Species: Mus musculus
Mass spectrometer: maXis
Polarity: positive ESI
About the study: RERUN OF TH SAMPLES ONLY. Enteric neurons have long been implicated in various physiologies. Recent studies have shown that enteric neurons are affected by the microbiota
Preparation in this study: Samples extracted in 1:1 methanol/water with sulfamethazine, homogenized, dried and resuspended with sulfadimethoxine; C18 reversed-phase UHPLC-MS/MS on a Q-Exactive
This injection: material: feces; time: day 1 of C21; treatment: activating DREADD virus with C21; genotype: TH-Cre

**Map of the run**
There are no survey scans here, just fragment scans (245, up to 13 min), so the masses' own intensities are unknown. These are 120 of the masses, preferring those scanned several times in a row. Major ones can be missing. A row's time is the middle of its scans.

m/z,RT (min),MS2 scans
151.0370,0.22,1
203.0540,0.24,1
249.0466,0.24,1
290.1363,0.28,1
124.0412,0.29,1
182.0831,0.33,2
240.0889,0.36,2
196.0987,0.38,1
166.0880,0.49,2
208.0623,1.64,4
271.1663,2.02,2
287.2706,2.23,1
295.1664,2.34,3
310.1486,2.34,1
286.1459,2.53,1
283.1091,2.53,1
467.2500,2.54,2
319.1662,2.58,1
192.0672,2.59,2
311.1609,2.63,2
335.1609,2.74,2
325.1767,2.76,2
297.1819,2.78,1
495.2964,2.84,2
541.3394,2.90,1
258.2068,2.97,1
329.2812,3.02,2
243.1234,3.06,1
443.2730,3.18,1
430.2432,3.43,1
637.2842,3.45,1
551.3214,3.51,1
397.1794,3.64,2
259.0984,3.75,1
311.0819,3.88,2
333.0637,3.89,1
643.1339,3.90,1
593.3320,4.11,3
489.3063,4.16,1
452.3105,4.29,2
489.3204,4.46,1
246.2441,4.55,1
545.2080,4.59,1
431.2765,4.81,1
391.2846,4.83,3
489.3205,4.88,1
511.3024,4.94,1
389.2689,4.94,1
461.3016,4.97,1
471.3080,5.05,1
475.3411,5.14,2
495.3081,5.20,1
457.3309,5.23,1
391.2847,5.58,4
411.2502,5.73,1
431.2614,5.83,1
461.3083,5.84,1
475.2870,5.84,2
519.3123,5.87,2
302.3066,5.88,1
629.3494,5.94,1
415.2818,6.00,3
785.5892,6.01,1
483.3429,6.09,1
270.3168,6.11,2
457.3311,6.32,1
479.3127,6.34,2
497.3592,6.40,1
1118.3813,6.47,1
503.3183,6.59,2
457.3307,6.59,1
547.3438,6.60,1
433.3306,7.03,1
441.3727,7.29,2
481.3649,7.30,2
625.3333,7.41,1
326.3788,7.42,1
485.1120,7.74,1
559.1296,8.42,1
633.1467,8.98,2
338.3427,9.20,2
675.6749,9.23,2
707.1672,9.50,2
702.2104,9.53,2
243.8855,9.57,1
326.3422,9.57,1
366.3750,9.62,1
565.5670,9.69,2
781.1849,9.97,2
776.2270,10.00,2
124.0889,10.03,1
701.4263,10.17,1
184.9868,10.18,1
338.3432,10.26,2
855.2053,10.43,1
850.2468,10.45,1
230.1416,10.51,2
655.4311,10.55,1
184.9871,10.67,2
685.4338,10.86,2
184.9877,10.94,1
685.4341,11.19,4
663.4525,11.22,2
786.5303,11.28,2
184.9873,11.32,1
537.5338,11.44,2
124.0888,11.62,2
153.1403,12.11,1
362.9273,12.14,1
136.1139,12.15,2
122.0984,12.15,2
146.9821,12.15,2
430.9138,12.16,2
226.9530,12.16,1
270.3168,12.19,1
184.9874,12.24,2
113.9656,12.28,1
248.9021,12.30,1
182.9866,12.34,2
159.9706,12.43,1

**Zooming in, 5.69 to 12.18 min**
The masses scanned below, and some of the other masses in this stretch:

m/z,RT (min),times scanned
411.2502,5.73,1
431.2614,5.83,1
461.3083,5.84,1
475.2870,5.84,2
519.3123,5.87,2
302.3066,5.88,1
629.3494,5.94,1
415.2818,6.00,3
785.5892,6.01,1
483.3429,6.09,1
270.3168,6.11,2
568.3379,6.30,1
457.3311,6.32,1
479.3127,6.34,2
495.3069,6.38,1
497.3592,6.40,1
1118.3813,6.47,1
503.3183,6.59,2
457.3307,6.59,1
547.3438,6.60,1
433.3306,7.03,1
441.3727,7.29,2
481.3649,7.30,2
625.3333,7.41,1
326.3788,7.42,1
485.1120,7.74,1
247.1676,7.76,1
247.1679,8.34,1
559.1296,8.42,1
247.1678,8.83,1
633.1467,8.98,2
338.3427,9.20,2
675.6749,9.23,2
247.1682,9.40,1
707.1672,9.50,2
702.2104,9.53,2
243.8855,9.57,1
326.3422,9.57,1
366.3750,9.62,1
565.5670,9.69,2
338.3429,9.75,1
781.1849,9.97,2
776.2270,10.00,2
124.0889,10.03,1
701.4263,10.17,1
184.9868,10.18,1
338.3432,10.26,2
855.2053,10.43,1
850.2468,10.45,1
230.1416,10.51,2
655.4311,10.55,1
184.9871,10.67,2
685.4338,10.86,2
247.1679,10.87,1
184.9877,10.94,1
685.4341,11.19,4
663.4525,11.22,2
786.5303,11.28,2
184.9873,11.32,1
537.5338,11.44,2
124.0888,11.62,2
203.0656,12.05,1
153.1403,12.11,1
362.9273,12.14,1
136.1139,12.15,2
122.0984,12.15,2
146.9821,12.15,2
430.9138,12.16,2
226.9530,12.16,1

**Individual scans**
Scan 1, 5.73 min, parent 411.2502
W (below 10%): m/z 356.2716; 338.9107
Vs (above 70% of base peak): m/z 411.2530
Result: Tentatively 3,12-Diketocholanic acid, CC(CCC(=O)O)C1CCC2C3CCC4CC(=O)CCC4(C)C3CC(=O)C12C (C24H36O4, [M+Na]+). Confidence 0.63. Likely class: Steroids and steroid derivatives. Another ion of the same compound would help confirm this.

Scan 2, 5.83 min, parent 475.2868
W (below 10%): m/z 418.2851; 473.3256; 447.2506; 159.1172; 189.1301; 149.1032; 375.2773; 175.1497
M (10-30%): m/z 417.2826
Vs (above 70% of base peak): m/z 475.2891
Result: C22H44NaO9+; most likely C22H44O9 as [M+Na]+. No structure assigned. Confidence 0.80.
Assigned peaks: m/z 189.1301 C13H17O+; m/z 417.2826 C20H42NaO7+; m/z 475.2891 C22H44NaO9+ (precursor)
Chance of each structure for C22H44O9 [M+Na]+: CCCCCCCCOCCOCCOCCOCCOCCOCCOCC(=O)O, p=0.46; other, p=0.54

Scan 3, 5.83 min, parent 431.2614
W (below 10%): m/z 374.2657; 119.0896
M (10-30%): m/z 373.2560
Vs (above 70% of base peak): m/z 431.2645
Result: C20H40NaO8+; most likely C20H40O8 as [M+Na]+. No structure assigned. Confidence 0.93.
Assigned peaks: m/z 373.2560 C18H38NaO6+; m/z 431.2645 C20H40NaO8+ (precursor)
Chance of each structure for C20H40O8 [M+Na]+: CCCCCCCCOCCOCCOCCOCCOCCOCC(=O)O, p=0.46; other, p=0.54

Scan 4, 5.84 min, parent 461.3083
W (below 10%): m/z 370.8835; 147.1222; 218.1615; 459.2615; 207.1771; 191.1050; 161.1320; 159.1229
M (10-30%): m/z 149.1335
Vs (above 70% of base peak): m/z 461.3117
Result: Tentatively CC(C)C(C)C=CC(C)C1CCC2C(=CC3C4=C(CCC(O)C4)CS3(=O)=O)CCCC21C (C28H44O3S, [M+H]+).

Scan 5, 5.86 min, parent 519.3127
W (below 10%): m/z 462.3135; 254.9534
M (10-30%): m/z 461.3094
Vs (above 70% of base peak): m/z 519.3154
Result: Tentatively CCCCCCCCOCCOCCOCCOCCOCCOCCOCCOCC(=O)O (C24H48O10, [M+Na]+). A better scan would help confirm this. Confidence 0.50.
Assigned peaks: m/z 461.3094 C22H46NaO8+; m/z 519.3154 C24H48NaO10+ (precursor)
Chance of each structure for C24H48O10 [M+Na]+: CCCCCCCCOCCOCCOCCOCCOCCOCCOCCOCC(=O)O, p=0.50; other, p=0.50

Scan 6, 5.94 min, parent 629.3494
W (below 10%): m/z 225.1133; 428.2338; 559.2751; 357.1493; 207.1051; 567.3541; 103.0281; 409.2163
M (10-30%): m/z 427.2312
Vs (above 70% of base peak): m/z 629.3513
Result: Best ion formula, uncertain: C30H54NaO12+. Confidence 0.76.
Assigned peaks: m/z 207.1051 C12H15O3+; m/z 409.2163 C18H33O10+; m/z 427.2312 C20H36NaO8+; m/z 559.2751 C25H44NaO12+; m/z 567.3541 C29H52NaO9+; m/z 629.3513 C30H54NaO12+ (precursor)

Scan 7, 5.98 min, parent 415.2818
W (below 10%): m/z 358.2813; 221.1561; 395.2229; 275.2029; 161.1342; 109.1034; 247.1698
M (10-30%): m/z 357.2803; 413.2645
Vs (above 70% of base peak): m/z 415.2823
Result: [M+Na]+ of C24H40O4: Deoxycholic acid, CC(CCC(=O)O)C1CCC2C3CCC4CC(O)CCC4(C)C3CC(O)C12C, or an isomer much like it. Confidence 0.94. Likely class: Steroids and steroid derivatives.
Assigned peaks: m/z 109.1034 C8H13+; m/z 161.1342 C12H17+; m/z 415.2823 C24H40NaO4+ (precursor)
Chance of each structure for C24H40O4 [M+Na]+: Deoxycholic acid, CC(CCC(=O)O)C1CCC2C3CCC4CC(O)CCC4(C)C3CC(O)C12C, p=0.45; CC(CCC(=O)O)C1CCC2C3CCC4CC(O)CCC4(C)C3C(O)CC12C, p=0.06; ChenoDeoxyCholic acid, CC(CCC(=O)O)C1CCC2C3C(O)CC4CC(O)CCC4(C)C3CCC12C, p=0.05; CC(CCC(=O)O)C1CC(O)C2C3CCC4CC(O)CCC4(C)C3CCC12C, p=0.03; Avideoxycholic acid, CC(CCC(=O)O)C1C(O)CC2C3CCC4CC(O)CCC4(C)C3CCC21C, p=0.03; other, p=0.38

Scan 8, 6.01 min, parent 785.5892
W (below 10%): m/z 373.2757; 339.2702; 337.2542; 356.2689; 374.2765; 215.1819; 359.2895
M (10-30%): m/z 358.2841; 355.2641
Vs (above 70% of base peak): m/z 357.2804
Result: Comes out with scan 7, and the two masses fit one molecule, C24H40O4, as [M+Na]+ there and [2M+H]+ here. The ion is then C48H81O8+.
Assigned peaks: m/z 337.2542 C24H33O+; m/z 339.2702 C24H35O+; m/z 355.2641 C24H35O2+; m/z 357.2804 C24H37O2+; m/z 373.2757 C24H37O3+

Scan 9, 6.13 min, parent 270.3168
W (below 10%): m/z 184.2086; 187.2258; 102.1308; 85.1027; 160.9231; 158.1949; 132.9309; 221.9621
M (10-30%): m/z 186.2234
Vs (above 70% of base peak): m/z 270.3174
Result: Best ion formula, uncertain: C18H40N+. A better scan would help confirm this. Confidence 0.77.
Assigned peaks: m/z 85.1027 C6H13+; m/z 184.2086 C12H26N+; m/z 186.2234 C12H28N+; m/z 270.3174 C18H40N+ (precursor)

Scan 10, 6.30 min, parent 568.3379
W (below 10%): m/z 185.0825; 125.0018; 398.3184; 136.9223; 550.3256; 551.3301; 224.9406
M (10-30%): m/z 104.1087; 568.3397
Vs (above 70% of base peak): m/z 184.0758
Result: Tentatively the lipid LPC 22:6 (C30H50NO7P, [M+H]+). Confidence 0.53.
Assigned peaks: m/z 104.1087 C5H14NO+; m/z 125.0018 C2H6O4P+; m/z 185.0825 C9H13O4+; m/z 568.3397 C30H51NO7P+ (precursor)

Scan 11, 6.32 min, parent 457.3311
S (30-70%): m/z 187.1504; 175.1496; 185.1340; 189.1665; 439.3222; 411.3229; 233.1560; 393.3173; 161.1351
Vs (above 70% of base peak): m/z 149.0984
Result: Best ion formula, uncertain: C29H45O4+. A better scan would help confirm this. Confidence 0.80.
Assigned peaks: m/z 149.0984 C10H13O+; m/z 161.1351 C12H17+; m/z 175.1496 C13H19+; m/z 185.1340 C14H17+; m/z 187.1504 C14H19+; m/z 189.1665 C14H21+; m/z 233.1560 C15H21O2+; m/z 393.3173 C28H41O+; m/z 439.3222 C29H43O3+
Chance of each structure for C29H44O4 [M+H]+: 30-Norhederagenin, C=C1CCC2(C(=O)O)CCC3(C)C(=CCC4C5(C)CCC(O)C(C)(CO)C5CCC43C)C2C1, p=0.10; other, p=0.90

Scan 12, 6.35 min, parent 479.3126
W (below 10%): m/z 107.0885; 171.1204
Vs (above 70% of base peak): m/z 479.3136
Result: C29H44NaO4+; most likely C29H44O4 as [M+Na]+. No structure assigned. Another ion of the same compound would help confirm this. Confidence 0.71.
Assigned peaks: m/z 107.0885 C8H11+; m/z 171.1204 C13H15+; m/z 479.3136 C29H44NaO4+ (precursor)

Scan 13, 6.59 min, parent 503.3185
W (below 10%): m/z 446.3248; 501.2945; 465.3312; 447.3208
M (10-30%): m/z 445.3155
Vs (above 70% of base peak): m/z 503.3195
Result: Best ion formula, uncertain: C24H48NaO9+. Confidence 0.59.
Assigned peaks: m/z 445.3155 C22H46NaO7+; m/z 503.3195 C24H48NaO9+ (precursor)
Chance of each structure for C24H48O9 [M+Na]+: CCCCCCCCCCOCCOCCOCCOCCOCCOCCOCC(=O)O, p=0.43; other, p=0.57

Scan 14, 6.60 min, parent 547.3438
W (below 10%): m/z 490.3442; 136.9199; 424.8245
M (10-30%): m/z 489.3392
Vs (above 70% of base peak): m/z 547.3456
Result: Best ion formula, uncertain: C26H52NaO10+. A better scan would help confirm this.

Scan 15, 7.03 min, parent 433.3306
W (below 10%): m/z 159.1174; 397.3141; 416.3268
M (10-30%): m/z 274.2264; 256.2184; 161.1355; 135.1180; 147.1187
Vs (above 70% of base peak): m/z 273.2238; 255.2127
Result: [M+H]+ of C27H44O4; a weak lead is Barbourgenin, CC1C2C(CC3C4CCC5CC(O)CCC5(C)C4CCC32C)OC12CCC(CO)CO2 or something close to it. Confidence 0.50.
Assigned peaks: m/z 135.1180 C10H15+; m/z 147.1187 C11H15+; m/z 159.1174 C12H15+; m/z 161.1355 C12H17+; m/z 255.2127 C19H27+; m/z 273.2238 C19H29O+; m/z 397.3141 C27H41O2+

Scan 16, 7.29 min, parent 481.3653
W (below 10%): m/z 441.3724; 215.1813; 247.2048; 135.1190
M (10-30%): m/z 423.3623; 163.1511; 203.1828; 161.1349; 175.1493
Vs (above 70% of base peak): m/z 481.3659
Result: C30H50NaO3+; most likely C30H50O3 as [M+Na]+. No structure assigned. Confidence 0.84.
Assigned peaks: m/z 135.1190 C10H15+; m/z 161.1349 C12H17+; m/z 163.1511 C12H19+; m/z 203.1828 C15H23+; m/z 247.2048 C15H28NaO+; m/z 481.3659 C30H50NaO3+ (precursor)

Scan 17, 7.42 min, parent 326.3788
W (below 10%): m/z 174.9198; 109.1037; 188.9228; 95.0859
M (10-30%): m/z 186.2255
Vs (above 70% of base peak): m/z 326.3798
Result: [M]+ of C22H48N; probably Didecyl-dimethylammonium, CCCCCCCCCC[N+](C)(C)CCCCCCCCCC or a near isomer.

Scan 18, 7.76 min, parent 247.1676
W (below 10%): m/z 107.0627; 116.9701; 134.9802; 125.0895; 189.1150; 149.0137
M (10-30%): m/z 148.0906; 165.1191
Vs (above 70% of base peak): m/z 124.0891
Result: Best ion formula, uncertain: C16H23O2+. Confidence 0.54.

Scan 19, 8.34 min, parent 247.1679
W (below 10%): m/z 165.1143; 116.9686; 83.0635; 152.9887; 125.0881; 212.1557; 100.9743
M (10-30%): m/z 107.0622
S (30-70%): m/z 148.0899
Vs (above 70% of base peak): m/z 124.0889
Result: Best ion formula, uncertain: C12H19N6+. A better scan would help confirm this. Confidence 0.67.
Assigned peaks: m/z 107.0622 C6H7N2+; m/z 124.0889 C6H10N3+; m/z 148.0899 C8H10N3+; m/z 165.1143 C8H13N4+

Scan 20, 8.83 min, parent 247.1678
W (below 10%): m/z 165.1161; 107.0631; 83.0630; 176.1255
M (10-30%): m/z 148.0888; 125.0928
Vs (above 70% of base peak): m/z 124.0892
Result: Best ion formula, uncertain: C12H19N6+. Confidence 0.74.
Assigned peaks: m/z 83.0630 C4H7N2+; m/z 107.0631 C6H7N2+; m/z 124.0892 C6H10N3+; m/z 148.0888 C8H10N3+; m/z 165.1161 C8H13N4+

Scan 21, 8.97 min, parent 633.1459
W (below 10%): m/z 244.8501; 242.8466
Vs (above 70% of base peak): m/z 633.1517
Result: Best ion formula, uncertain: C27H30NaO16+. A better scan would help confirm this.

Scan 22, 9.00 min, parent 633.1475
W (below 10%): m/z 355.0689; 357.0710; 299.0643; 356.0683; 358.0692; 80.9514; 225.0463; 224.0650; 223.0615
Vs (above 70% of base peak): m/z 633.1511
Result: Reads as siloxane background ion. Confidence 0.95.

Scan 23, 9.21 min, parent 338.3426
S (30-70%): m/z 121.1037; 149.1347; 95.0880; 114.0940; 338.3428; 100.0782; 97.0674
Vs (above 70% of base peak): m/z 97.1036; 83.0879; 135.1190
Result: Best ion formula, uncertain: C22H44NO+. A better scan would help confirm this. Confidence 0.51.
Assigned peaks: m/z 83.0879 C6H11+; m/z 95.0880 C7H11+; m/z 97.0674 C6H9O+; m/z 97.1036 C7H13+; m/z 100.0782 C5H10NO+; m/z 114.0940 C6H12NO+; m/z 121.1037 C9H13+; m/z 135.1190 C10H15+; m/z 149.1347 C11H17+; m/z 338.3428 C22H44NO+ (precursor)

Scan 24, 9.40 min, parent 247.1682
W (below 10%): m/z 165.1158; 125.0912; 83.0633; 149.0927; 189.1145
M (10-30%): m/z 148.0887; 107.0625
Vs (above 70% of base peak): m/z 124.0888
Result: Best ion formula, uncertain: C12H19N6+. Confidence 0.74.
Assigned peaks: m/z 107.0625 C6H7N2+; m/z 124.0888 C6H10N3+; m/z 148.0887 C8H10N3+; m/z 165.1158 C8H13N4+

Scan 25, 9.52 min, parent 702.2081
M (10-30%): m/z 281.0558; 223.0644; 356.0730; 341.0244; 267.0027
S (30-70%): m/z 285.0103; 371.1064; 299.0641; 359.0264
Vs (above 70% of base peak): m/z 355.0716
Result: Reads as siloxane background ion. Confidence 0.95.

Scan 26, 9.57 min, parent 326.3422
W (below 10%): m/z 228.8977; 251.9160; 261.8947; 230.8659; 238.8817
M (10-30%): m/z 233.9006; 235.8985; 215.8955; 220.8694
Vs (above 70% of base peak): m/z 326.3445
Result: The ion is C21H44NO+. A better scan would help confirm this.

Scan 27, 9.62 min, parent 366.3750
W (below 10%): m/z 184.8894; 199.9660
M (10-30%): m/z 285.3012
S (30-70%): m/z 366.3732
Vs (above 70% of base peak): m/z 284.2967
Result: C24H48NO+; most likely C24H47NO as [M+H]+. No structure assigned. Confidence 0.98.
Assigned peaks: m/z 284.2967 C18H38NO+; m/z 366.3732 C24H48NO+ (precursor)
Chance of each structure for C24H47NO [M+H]+: N-cyclohexyloctadecanamide, CCCCCCCCCCCCCCCCCC(=O)NC1CCCCC1, p=0.46; other, p=0.54

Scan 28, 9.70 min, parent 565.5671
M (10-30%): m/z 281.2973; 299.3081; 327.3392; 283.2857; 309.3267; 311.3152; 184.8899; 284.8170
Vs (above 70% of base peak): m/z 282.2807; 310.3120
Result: [M+H]+ of C36H72N2O2; a weak lead is N-[2-(hexadecanoylamino)ethyl]octadecanamide, CCCCCCCCCCCCCCCCCC(=O)NCCNC(=O)CCCCCCCCCCCCCCC or something close to it. A better scan would help confirm this. Confidence 0.62.
Assigned peaks: m/z 281.2973 C18H37N2+; m/z 282.2807 C18H36NO+; m/z 299.3081 C18H39N2O+; m/z 309.3267 C20H41N2+; m/z 310.3120 C20H40NO+; m/z 327.3392 C20H43N2O+

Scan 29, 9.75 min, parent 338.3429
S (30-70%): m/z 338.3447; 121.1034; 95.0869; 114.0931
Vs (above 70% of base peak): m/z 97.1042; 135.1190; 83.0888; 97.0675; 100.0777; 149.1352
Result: Tentatively the lipid FA 22:1 amide (C22H43NO, [M+H]+). A better scan would help confirm this. Confidence 0.77.
Assigned peaks: m/z 95.0869 C7H11+; m/z 97.0675 C6H9O+; m/z 97.1042 C7H13+; m/z 100.0777 C5H10NO+; m/z 114.0931 C6H12NO+; m/z 121.1034 C9H13+; m/z 135.1190 C10H15+; m/z 149.1352 C11H17+; m/z 338.3447 C22H44NO+ (precursor)

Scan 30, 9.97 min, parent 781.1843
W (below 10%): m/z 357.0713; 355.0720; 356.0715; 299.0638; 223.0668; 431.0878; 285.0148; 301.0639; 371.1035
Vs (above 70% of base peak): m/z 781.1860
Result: Reads as siloxane background ion. A better scan would help confirm this. Confidence 0.93.

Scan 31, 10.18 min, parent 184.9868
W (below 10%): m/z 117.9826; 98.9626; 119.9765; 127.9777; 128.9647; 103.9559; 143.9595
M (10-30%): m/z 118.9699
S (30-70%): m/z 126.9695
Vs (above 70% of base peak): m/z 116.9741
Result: Reads as inorganic or metal-containing ion. Confidence 0.80.

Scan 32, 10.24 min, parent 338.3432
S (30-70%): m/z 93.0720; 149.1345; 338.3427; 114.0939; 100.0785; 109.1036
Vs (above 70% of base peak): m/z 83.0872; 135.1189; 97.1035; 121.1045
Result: Tentatively the lipid FA 22:1 amide (C22H43NO, [M+H]+). Confidence 0.97.
Assigned peaks: m/z 83.0872 C6H11+; m/z 93.0720 C7H9+; m/z 97.1035 C7H13+; m/z 100.0785 C5H10NO+; m/z 109.1036 C8H13+; m/z 114.0939 C6H12NO+; m/z 135.1189 C10H15+; m/z 149.1345 C11H17+; m/z 338.3427 C22H44NO+ (precursor)

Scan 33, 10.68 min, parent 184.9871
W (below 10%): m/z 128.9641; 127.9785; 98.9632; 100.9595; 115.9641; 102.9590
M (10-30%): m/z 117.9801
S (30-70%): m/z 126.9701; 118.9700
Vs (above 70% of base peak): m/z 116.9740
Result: Reads as inorganic or metal-containing ion. Confidence 0.80.

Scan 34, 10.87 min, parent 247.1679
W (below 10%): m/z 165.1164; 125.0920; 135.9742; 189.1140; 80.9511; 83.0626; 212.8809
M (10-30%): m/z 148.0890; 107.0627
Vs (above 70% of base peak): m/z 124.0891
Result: Best ion formula, uncertain: C12H19N6+. Confidence 0.74.
Assigned peaks: m/z 107.0627 C6H7N2+; m/z 124.0891 C6H10N3+; m/z 148.0890 C8H10N3+; m/z 165.1164 C8H13N4+

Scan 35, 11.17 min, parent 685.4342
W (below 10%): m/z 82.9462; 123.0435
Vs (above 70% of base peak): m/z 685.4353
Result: The ion is C42H63NaO4P+. Another ion of the same compound would help confirm this.

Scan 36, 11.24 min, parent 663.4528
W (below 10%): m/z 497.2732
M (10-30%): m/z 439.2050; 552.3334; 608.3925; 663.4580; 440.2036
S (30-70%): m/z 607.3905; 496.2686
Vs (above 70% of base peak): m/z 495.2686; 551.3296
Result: Likely Tris(2,4-di-tert-butylphenyl)phosphate, CC(C)(C)c1ccc(OP(=O)(Oc2ccc(C(C)(C)C)cc2C(C)(C)C)Oc2ccc(C(C)(C)C)cc2C(C)(C)C)c(C(C)(C)C)c1 (C42H63O4P, [M+H]+). Confidence 0.84.
Assigned peaks: m/z 439.2050 C26H32O4P+; m/z 495.2686 C30H40O4P+; m/z 551.3296 C34H48O4P+; m/z 663.4580 C42H64O4P+ (precursor)
Chance of each structure for C42H63O4P [M+H]+: Tris(2,4-di-tert-butylphenyl)phosphate, CC(C)(C)c1ccc(OP(=O)(Oc2ccc(C(C)(C)C)cc2C(C)(C)C)Oc2ccc(C(C)(C)C)cc2C(C)(C)C)c(C(C)(C)C)c1, p=0.84; other, p=0.16

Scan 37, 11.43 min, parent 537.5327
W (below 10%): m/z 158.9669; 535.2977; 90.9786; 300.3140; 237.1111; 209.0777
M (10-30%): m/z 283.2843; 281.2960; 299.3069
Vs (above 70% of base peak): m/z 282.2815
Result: [M+H]+ of C34H68N2O2; a weak lead is N-[2-(hexadecanoylamino)ethyl]hexadecanamide, CCCCCCCCCCCCCCCC(=O)NCCNC(=O)CCCCCCCCCCCCCCC or something close to it. Confidence 0.65.
Assigned peaks: m/z 281.2960 C18H37N2+; m/z 282.2815 C18H36NO+; m/z 299.3069 C18H39N2O+

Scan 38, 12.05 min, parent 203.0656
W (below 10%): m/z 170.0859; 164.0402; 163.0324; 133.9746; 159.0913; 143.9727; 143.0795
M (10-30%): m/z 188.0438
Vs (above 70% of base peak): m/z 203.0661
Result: Best ion formula, uncertain: C11H11N2S+. A better scan would help confirm this. Confidence 0.71.
Assigned peaks: m/z 163.0324 C8H7N2S+; m/z 203.0661 C11H11N2S+ (precursor)
Chance of each structure for C11H10N2S [M+H]+: 1,6-dimethyl-[1,3]thiazolo[3,2-a]benzimidazole, Cc1ccc2c(c1)nc1scc(C)n12, p=0.08; Cc1ccc2nc3scc(C)n3c2c1 (in silico), p=0.03; other, p=0.89

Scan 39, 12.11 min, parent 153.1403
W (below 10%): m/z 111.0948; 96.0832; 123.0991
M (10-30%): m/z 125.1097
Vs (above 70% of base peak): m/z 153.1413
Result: Best ion formula, uncertain: C9H17N2+. A better scan would help confirm this. Confidence 0.77.
Assigned peaks: m/z 96.0832 C6H10N+; m/z 111.0948 C6H11N2+; m/z 125.1097 C7H13N2+; m/z 153.1413 C9H17N2+ (precursor)

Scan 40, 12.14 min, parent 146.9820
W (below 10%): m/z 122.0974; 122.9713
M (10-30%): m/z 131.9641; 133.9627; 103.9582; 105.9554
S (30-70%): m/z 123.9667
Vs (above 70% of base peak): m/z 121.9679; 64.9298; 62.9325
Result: Reads as inorganic or metal-containing ion. Confidence 0.80.

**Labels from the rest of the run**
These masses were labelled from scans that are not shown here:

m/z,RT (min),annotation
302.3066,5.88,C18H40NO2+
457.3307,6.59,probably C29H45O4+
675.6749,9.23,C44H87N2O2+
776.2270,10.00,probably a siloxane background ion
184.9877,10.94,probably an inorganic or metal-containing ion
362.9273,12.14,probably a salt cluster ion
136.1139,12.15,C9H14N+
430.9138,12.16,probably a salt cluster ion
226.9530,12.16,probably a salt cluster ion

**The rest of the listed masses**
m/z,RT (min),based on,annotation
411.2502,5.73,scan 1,"tentatively 3,12-Diketocholanic acid, C24H36O4 [M+Na]+"
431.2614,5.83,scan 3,probably C20H40O8 [M+Na]+
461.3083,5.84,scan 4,"tentatively CC(C)C(C)C=CC(C)C1CCC2C(=CC3C4=C(CCC(O)C4)CS3(=O)=O)CCCC21C, C28H44O3S [M+H]+"
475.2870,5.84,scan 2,probably C22H44O9 [M+Na]+
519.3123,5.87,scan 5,"tentatively CCCCCCCCOCCOCCOCCOCCOCCOCCOCCOCC(=O)O, C24H48O10 [M+Na]+, usually a lab contaminant"
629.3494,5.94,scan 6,tentatively C30H54NaO12+
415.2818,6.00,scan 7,"Deoxycholic acid or an isomer, C24H40O4 [M+Na]+"
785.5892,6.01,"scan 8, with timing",probably [2M+H]+ of the molecule that gives 415.2818 (Deoxycholic acid or an isomer)
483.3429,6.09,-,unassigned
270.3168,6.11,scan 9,tentatively C18H40N+
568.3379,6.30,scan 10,"tentatively LPC 22:6, C30H50NO7P [M+H]+"
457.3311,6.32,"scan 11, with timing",probably [M+H]+ of the molecule that gives 479.3127 (C29H44O4)
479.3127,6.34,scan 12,probably C29H44O4 [M+Na]+
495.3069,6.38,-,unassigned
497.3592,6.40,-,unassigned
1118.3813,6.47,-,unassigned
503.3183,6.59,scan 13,tentatively C24H48NaO9+
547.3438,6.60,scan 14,tentatively C26H52NaO10+
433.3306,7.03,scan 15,"tentatively Barbourgenin or an isomer, C27H44O4 [M+H]+"
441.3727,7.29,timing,probably [M+H-H2O]+ of the molecule that gives 481.3649 (C30H50O3)
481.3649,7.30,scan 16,probably C30H50O3 [M+Na]+
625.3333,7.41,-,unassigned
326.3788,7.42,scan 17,"likely Didecyl-dimethylammonium or an isomer, C22H48N [M]+, usually a lab contaminant"
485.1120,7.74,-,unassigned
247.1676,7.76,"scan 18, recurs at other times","tentatively C16H23O2+ (perhaps background, or a peak's tail)"
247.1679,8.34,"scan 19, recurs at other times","tentatively C12H19N6+ (perhaps background, or a peak's tail)"
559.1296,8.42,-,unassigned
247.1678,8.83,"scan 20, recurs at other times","tentatively C12H19N6+ (perhaps background, or a peak's tail)"
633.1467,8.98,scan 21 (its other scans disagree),tentatively C27H30NaO16+
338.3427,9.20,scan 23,tentatively C22H44NO+
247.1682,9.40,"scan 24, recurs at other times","tentatively C12H19N6+ (perhaps background, or a peak's tail)"
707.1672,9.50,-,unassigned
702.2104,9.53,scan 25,probably a siloxane background ion
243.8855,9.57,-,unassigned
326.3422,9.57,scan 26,probably C21H44NO+
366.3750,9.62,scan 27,probably C24H47NO [M+H]+
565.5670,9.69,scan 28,"tentatively N-[2-(hexadecanoylamino)ethyl]octadecanamide or an isomer, C36H72N2O2 [M+H]+, usually a lab contaminant"
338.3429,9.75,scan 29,"tentatively FA 22:1 amide, C22H43NO [M+H]+, usually a lab contaminant"
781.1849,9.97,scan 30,probably a siloxane background ion
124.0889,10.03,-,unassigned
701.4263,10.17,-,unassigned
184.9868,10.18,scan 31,probably an inorganic or metal-containing ion
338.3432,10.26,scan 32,"tentatively FA 22:1 amide, C22H43NO [M+H]+, usually a lab contaminant"
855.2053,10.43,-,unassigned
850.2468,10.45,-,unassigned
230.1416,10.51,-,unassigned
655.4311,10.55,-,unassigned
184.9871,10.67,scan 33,probably an inorganic or metal-containing ion
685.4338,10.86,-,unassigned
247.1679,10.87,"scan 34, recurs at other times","tentatively C12H19N6+ (perhaps background, or a peak's tail)"
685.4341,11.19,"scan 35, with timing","probably [M+Na]+ of the molecule that gives 663.4525 (likely Tris(2,4-di-tert-butylphenyl)phosphate), usually a lab contaminant"
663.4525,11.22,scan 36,"likely Tris(2,4-di-tert-butylphenyl)phosphate, C42H63O4P [M+H]+, usually a lab contaminant"
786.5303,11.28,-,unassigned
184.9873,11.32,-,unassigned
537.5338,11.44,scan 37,"tentatively N-[2-(hexadecanoylamino)ethyl]hexadecanamide or an isomer, C34H68N2O2 [M+H]+, usually a lab contaminant"
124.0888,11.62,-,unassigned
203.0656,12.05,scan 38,tentatively C11H11N2S+
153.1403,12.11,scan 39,tentatively C9H17N2+
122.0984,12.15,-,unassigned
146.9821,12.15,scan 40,probably an inorganic or metal-containing ion

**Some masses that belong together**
- At 6.00 min, 2 masses probably come from one molecule, Deoxycholic acid or an isomer (C24H40O4): 415.2818 [M+Na]+ and 785.5892 [2M+H]+.
- At 6.34 min, 2 masses probably come from one molecule, C29H44O4: 479.3127 [M+Na]+ and 457.3311 [M+H]+.
- At 7.30 min, 2 masses probably come from one molecule, C30H50O3: 481.3649 [M+Na]+ and 441.3727 [M+H-H2O]+.
- At 11.22 min, 2 masses probably come from one molecule, likely Tris(2,4-di-tert-butylphenyl)phosphate (C42H63O4P), usually a lab contaminant: 663.4525 [M+H]+ and 685.4341 [M+Na]+.